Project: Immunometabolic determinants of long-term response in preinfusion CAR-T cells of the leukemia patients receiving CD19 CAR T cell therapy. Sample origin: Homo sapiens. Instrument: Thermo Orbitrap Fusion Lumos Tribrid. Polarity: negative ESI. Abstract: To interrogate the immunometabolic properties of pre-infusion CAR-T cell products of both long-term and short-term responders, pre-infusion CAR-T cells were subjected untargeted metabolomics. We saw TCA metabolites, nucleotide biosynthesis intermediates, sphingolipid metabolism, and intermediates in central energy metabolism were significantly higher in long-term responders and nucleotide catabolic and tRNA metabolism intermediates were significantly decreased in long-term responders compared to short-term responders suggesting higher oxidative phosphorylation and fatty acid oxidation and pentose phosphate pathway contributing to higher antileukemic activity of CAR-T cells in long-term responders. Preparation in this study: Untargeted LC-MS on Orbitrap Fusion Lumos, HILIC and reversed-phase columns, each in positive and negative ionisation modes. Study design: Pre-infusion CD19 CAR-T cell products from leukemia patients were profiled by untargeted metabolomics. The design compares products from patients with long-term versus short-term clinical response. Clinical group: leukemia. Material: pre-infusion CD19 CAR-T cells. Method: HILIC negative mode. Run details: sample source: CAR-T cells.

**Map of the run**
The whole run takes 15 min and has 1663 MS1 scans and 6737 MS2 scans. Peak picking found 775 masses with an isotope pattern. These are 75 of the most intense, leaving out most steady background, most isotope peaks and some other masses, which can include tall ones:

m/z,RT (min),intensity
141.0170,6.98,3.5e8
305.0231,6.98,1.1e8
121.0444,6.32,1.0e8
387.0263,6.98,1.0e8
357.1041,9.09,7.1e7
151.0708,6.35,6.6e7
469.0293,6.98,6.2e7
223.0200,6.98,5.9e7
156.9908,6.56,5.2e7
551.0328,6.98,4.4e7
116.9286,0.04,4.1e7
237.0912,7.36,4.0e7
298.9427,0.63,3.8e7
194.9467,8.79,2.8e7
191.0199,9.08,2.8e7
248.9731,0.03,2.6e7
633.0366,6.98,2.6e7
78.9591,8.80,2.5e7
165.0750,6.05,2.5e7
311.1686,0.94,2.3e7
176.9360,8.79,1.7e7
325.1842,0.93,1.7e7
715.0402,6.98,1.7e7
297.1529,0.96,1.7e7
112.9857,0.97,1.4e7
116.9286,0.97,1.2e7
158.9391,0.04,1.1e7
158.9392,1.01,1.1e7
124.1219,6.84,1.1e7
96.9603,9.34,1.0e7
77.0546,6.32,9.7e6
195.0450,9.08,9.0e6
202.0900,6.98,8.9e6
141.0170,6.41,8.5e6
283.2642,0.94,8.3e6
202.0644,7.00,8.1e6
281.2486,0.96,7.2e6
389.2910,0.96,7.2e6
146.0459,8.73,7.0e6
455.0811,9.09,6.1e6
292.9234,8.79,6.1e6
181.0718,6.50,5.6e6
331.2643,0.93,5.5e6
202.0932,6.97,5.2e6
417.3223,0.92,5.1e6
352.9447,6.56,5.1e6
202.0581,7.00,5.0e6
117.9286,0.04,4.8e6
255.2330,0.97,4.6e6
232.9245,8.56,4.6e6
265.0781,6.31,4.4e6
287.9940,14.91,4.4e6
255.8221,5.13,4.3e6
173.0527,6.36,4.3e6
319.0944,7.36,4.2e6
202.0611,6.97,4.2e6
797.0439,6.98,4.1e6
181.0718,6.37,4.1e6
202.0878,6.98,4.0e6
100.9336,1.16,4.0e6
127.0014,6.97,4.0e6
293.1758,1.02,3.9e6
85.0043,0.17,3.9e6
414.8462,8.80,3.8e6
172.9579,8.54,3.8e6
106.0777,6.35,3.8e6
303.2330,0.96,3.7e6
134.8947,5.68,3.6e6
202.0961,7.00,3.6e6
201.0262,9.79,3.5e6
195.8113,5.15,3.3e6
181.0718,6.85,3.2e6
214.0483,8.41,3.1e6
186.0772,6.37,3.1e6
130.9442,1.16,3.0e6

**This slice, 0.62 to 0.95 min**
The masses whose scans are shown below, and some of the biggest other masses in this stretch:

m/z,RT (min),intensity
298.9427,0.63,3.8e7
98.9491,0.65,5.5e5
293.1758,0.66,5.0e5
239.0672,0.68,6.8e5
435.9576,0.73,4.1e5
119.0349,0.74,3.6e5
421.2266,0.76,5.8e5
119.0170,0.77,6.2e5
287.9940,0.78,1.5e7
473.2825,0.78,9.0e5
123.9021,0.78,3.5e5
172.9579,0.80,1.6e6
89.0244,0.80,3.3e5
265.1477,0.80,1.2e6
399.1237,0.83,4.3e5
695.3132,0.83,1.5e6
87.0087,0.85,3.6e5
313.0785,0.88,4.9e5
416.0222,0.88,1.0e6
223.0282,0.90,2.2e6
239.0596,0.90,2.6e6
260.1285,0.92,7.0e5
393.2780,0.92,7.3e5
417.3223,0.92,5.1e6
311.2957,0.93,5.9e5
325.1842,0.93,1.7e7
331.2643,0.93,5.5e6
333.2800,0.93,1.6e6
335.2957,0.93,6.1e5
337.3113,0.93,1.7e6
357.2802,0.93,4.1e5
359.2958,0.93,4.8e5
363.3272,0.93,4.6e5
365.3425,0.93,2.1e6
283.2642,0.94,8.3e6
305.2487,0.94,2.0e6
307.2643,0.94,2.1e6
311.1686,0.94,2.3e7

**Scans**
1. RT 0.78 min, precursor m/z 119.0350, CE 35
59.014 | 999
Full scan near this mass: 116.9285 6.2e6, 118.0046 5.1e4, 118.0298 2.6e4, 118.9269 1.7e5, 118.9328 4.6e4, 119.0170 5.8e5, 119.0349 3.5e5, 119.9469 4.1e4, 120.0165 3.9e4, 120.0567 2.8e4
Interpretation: Ion formula C4H7O4-; adduct and structure open. Estimated probability 1.00. The spectrum may be mixed.
Annotated peaks: m/z 59.014 C2H3O2-

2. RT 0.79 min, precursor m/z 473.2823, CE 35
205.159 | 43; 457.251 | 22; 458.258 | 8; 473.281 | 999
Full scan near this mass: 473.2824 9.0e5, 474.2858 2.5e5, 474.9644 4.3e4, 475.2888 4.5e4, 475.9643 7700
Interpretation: Ion C28H42O4P-, likely [M-H]- of C28H43O4P; structure open. This scan alone may not settle the call. Estimated probability 0.92.
Annotated peaks: m/z 205.159 C14H21O- | m/z 457.251 C27H38O4P- | m/z 458.258 C27H39O4P-• | m/z 473.281 precursor
Possible structures for C28H43O4P [M-H]- (probability): bis(2,4-ditert-butylphenyl) hydrogen phosphate, CC(C)(C)c1ccc(OP(=O)(O)Oc2ccc(C(C)(C)C)cc2C(C)(C)C)c(C(C)(C)C)c1 (39%) | bis(3,5-ditert-butyl-4-hydroxyphenyl)phosphinic acid, CC(C)(C)c1cc(P(=O)(O)c2cc(C(C)(C)C)c(O)c(C(C)(C)C)c2)cc(C(C)(C)C)c1O (10%) | bis(3,5-ditert-butylphenyl) hydrogen phosphate, CC(C)(C)c1cc(OP(=O)(O)Oc2cc(C(C)(C)C)cc(C(C)(C)C)c2)cc(C(C)(C)C)c1 (4%) | something else (47%)

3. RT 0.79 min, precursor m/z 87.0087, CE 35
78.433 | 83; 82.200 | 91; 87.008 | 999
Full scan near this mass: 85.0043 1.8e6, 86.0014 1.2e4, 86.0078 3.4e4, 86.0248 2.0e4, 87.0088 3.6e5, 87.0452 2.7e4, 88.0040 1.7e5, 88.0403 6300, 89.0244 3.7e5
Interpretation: Ion formula C3H3O3-; adduct and structure open. This scan alone may not settle the call.

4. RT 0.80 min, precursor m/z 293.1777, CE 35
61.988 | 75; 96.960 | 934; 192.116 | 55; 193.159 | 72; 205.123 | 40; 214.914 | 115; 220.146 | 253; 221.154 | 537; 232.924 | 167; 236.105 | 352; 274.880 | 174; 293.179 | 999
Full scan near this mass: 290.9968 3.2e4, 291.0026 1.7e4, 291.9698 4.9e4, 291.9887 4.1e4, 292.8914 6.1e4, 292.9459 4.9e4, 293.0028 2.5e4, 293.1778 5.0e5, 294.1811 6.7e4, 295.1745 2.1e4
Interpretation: Ion C14H29O4S-, likely [M-H]- of C14H30O4S; structure open. Estimated probability 0.76.
Annotated peaks: m/z 96.960 HO4S- | m/z 193.159 C13H21O- | m/z 221.154 C14H21O2- | m/z 293.179 precursor
Possible structures for C14H30O4S [M-H]- (probability): Myristyl sulfate, CCCCCCCCCCCCCCOS(=O)(=O)O (13%) | sodium-tetradecyl-sulfate, CCCCC(CC)CCC(CC(C)C)OS(=O)(=O)O (13%) | something else (74%)

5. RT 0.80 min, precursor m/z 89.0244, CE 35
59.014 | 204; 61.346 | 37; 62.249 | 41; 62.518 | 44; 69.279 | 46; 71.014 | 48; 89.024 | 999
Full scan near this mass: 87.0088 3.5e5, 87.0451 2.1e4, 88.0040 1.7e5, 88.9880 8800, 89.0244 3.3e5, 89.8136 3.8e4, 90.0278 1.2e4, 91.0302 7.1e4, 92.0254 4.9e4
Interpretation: Ion C3H5O3-, likely [M-H]- of C3H6O3; structure open. Estimated probability 0.99. Class: Organooxygen compounds.
Annotated peaks: m/z 59.014 C2H3O2- | m/z 71.014 C3H3O2- | m/z 89.024 precursor
Possible structures for C3H6O3 [M-H]- (probability): Glyceraldehyde, O=CC(O)CO (9%) | 3-hydroxypropionic acid, O=C(O)CCO (9%) | Lactic acid, CC(O)C(=O)O (5%) | something else (77%)

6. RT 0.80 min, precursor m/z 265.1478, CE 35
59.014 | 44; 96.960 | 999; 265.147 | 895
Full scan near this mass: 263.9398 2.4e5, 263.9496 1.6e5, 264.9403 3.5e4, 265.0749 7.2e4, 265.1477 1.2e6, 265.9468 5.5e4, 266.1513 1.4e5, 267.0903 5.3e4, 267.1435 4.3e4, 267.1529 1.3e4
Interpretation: [M-H]- of C12H26O4S; probably Dodecyl sulfate, CCCCCCCCCCCCOS(=O)(=O)O or a near isomer. Estimated probability 0.80. Class: Organic sulfuric acids and derivatives.
Annotated peaks: m/z 59.014 C2H3O2- | m/z 96.960 HO4S- | m/z 265.147 precursor

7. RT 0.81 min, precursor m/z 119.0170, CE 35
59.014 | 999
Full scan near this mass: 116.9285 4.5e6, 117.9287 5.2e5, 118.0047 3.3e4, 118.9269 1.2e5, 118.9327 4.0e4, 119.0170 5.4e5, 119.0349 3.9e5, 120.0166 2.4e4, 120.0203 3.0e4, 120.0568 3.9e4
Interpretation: Ion C4H7O2S-, likely [M-H]- of C4H8O2S; structure open. Estimated probability 0.89. The spectrum may be mixed.
Annotated peaks: m/z 59.014 C2H3O2-
Possible structures for C4H8O2S [M-H]- (probability): 3-(Methylthio)propionic acid, CSCCC(=O)O (21%) | 2-sulfanylethyl acetate, CC(=O)OCCS (3%) | something else (76%)

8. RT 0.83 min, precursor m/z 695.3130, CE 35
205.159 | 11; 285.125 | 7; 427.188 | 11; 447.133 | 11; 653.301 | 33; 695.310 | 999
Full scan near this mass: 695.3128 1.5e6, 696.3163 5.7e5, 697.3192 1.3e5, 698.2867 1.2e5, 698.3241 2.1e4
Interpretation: Precursor loses C2H2O to 653.301. Tentative formulas, best first: C35H53O10P2-, score 0.42. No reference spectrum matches.

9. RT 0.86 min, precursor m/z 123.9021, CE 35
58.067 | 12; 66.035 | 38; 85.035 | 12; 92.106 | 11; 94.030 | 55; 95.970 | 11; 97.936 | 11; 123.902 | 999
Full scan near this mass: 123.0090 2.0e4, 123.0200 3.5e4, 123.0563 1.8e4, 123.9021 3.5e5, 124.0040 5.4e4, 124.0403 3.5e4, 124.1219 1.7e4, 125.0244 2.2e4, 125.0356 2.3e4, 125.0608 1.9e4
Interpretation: Formula: undetermined. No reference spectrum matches.

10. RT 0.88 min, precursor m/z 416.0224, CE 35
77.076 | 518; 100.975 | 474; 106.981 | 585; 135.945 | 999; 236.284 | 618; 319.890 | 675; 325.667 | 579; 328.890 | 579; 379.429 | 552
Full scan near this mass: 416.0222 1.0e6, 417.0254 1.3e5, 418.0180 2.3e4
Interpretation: Reads as inorganic or metal-containing ion. Estimated probability 0.65.

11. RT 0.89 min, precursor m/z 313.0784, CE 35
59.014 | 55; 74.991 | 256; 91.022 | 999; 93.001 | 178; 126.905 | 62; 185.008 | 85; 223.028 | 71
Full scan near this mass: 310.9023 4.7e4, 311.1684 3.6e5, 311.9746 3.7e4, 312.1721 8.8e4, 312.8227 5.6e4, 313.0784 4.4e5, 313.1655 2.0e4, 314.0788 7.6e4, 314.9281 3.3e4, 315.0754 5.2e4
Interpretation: Tentative formulas, best first: C11H21O6S2-, score 0.89; C14H18ClN2O2S-, score 0.10. Top candidate: [M-H]- of C11H22O6S2. Assuming C11H21O6S2-: peaks explained: 223.028 C7H11O6S-, 93.001 C2H5O2S-, 91.022 C3H7OS-, 74.991 C2H3OS-, 59.014 C2H3O2-. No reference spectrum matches.

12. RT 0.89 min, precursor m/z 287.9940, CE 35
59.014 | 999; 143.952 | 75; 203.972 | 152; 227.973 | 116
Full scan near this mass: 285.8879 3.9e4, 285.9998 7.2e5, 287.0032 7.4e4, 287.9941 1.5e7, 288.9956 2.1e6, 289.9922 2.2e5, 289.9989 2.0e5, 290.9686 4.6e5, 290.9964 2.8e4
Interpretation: Precursor loses C2H4O2 to 227.973. Low-mass fragments fit 59.014 C2H3O2-. Tentative formulas, best first: C8H6N3O7S-, score 0.10; C8H8N3O5P2-, score 0.10. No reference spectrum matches.

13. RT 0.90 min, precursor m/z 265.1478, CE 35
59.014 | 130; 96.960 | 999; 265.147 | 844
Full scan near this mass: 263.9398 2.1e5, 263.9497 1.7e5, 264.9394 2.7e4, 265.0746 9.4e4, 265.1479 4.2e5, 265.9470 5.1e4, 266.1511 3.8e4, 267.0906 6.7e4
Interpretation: [M-H]- of C12H26O4S; probably Dodecyl sulfate, CCCCCCCCCCCCOS(=O)(=O)O or a near isomer. Estimated probability 0.79. Class: Organic sulfuric acids and derivatives.
Annotated peaks: m/z 59.014 C2H3O2- | m/z 96.960 HO4S- | m/z 265.147 precursor

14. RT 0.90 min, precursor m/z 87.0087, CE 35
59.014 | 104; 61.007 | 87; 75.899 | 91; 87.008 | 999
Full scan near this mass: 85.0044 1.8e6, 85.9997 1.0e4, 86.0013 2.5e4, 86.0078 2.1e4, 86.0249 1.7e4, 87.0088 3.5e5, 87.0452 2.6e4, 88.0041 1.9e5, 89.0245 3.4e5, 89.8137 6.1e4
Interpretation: Ion C3H3O3-, likely [M-H]- of C3H4O3; structure open.

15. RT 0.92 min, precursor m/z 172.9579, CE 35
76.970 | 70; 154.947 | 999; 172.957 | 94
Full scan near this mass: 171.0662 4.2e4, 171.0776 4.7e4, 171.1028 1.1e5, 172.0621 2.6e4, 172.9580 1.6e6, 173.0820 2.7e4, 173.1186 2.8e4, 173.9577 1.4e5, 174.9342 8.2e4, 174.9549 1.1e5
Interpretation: Reads as inorganic or metal-containing ion. Estimated probability 0.80.

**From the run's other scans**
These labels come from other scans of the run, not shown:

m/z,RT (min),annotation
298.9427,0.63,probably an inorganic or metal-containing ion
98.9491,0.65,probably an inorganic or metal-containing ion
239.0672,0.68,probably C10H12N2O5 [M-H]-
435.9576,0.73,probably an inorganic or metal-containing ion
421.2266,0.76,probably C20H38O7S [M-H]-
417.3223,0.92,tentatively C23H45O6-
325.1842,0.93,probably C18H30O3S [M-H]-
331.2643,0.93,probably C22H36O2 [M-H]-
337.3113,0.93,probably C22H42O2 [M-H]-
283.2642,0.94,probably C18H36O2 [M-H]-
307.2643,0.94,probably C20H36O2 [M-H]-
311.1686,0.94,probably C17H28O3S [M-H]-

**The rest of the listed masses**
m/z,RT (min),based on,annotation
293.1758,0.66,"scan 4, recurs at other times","probably C14H30O4S [M-H]- (perhaps background, or a peak's tail)"
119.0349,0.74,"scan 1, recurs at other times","C4H7O4- (the spectrum may be mixed) (perhaps background, or a peak's tail)"
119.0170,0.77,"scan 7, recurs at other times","probably C4H8O2S [M-H]- (the spectrum may be mixed) (perhaps background, or a peak's tail)"
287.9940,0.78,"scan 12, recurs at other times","no label (perhaps background, or a peak's tail)"
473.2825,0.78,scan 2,probably C28H43O4P [M-H]-
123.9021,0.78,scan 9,no label
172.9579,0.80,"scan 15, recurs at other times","probably an inorganic or metal-containing ion (perhaps background, or a peak's tail)"
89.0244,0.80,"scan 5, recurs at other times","probably C3H6O3 [M-H]- (perhaps background, or a peak's tail)"
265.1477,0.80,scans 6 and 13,"likely Dodecyl sulfate or an isomer, C12H26O4S [M-H]-, usually a lab contaminant"
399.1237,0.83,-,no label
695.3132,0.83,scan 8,no label
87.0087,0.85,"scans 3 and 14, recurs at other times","probably C3H4O3 [M-H]- (perhaps background, or a peak's tail)"
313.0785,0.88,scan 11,no label
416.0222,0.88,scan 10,probably an inorganic or metal-containing ion
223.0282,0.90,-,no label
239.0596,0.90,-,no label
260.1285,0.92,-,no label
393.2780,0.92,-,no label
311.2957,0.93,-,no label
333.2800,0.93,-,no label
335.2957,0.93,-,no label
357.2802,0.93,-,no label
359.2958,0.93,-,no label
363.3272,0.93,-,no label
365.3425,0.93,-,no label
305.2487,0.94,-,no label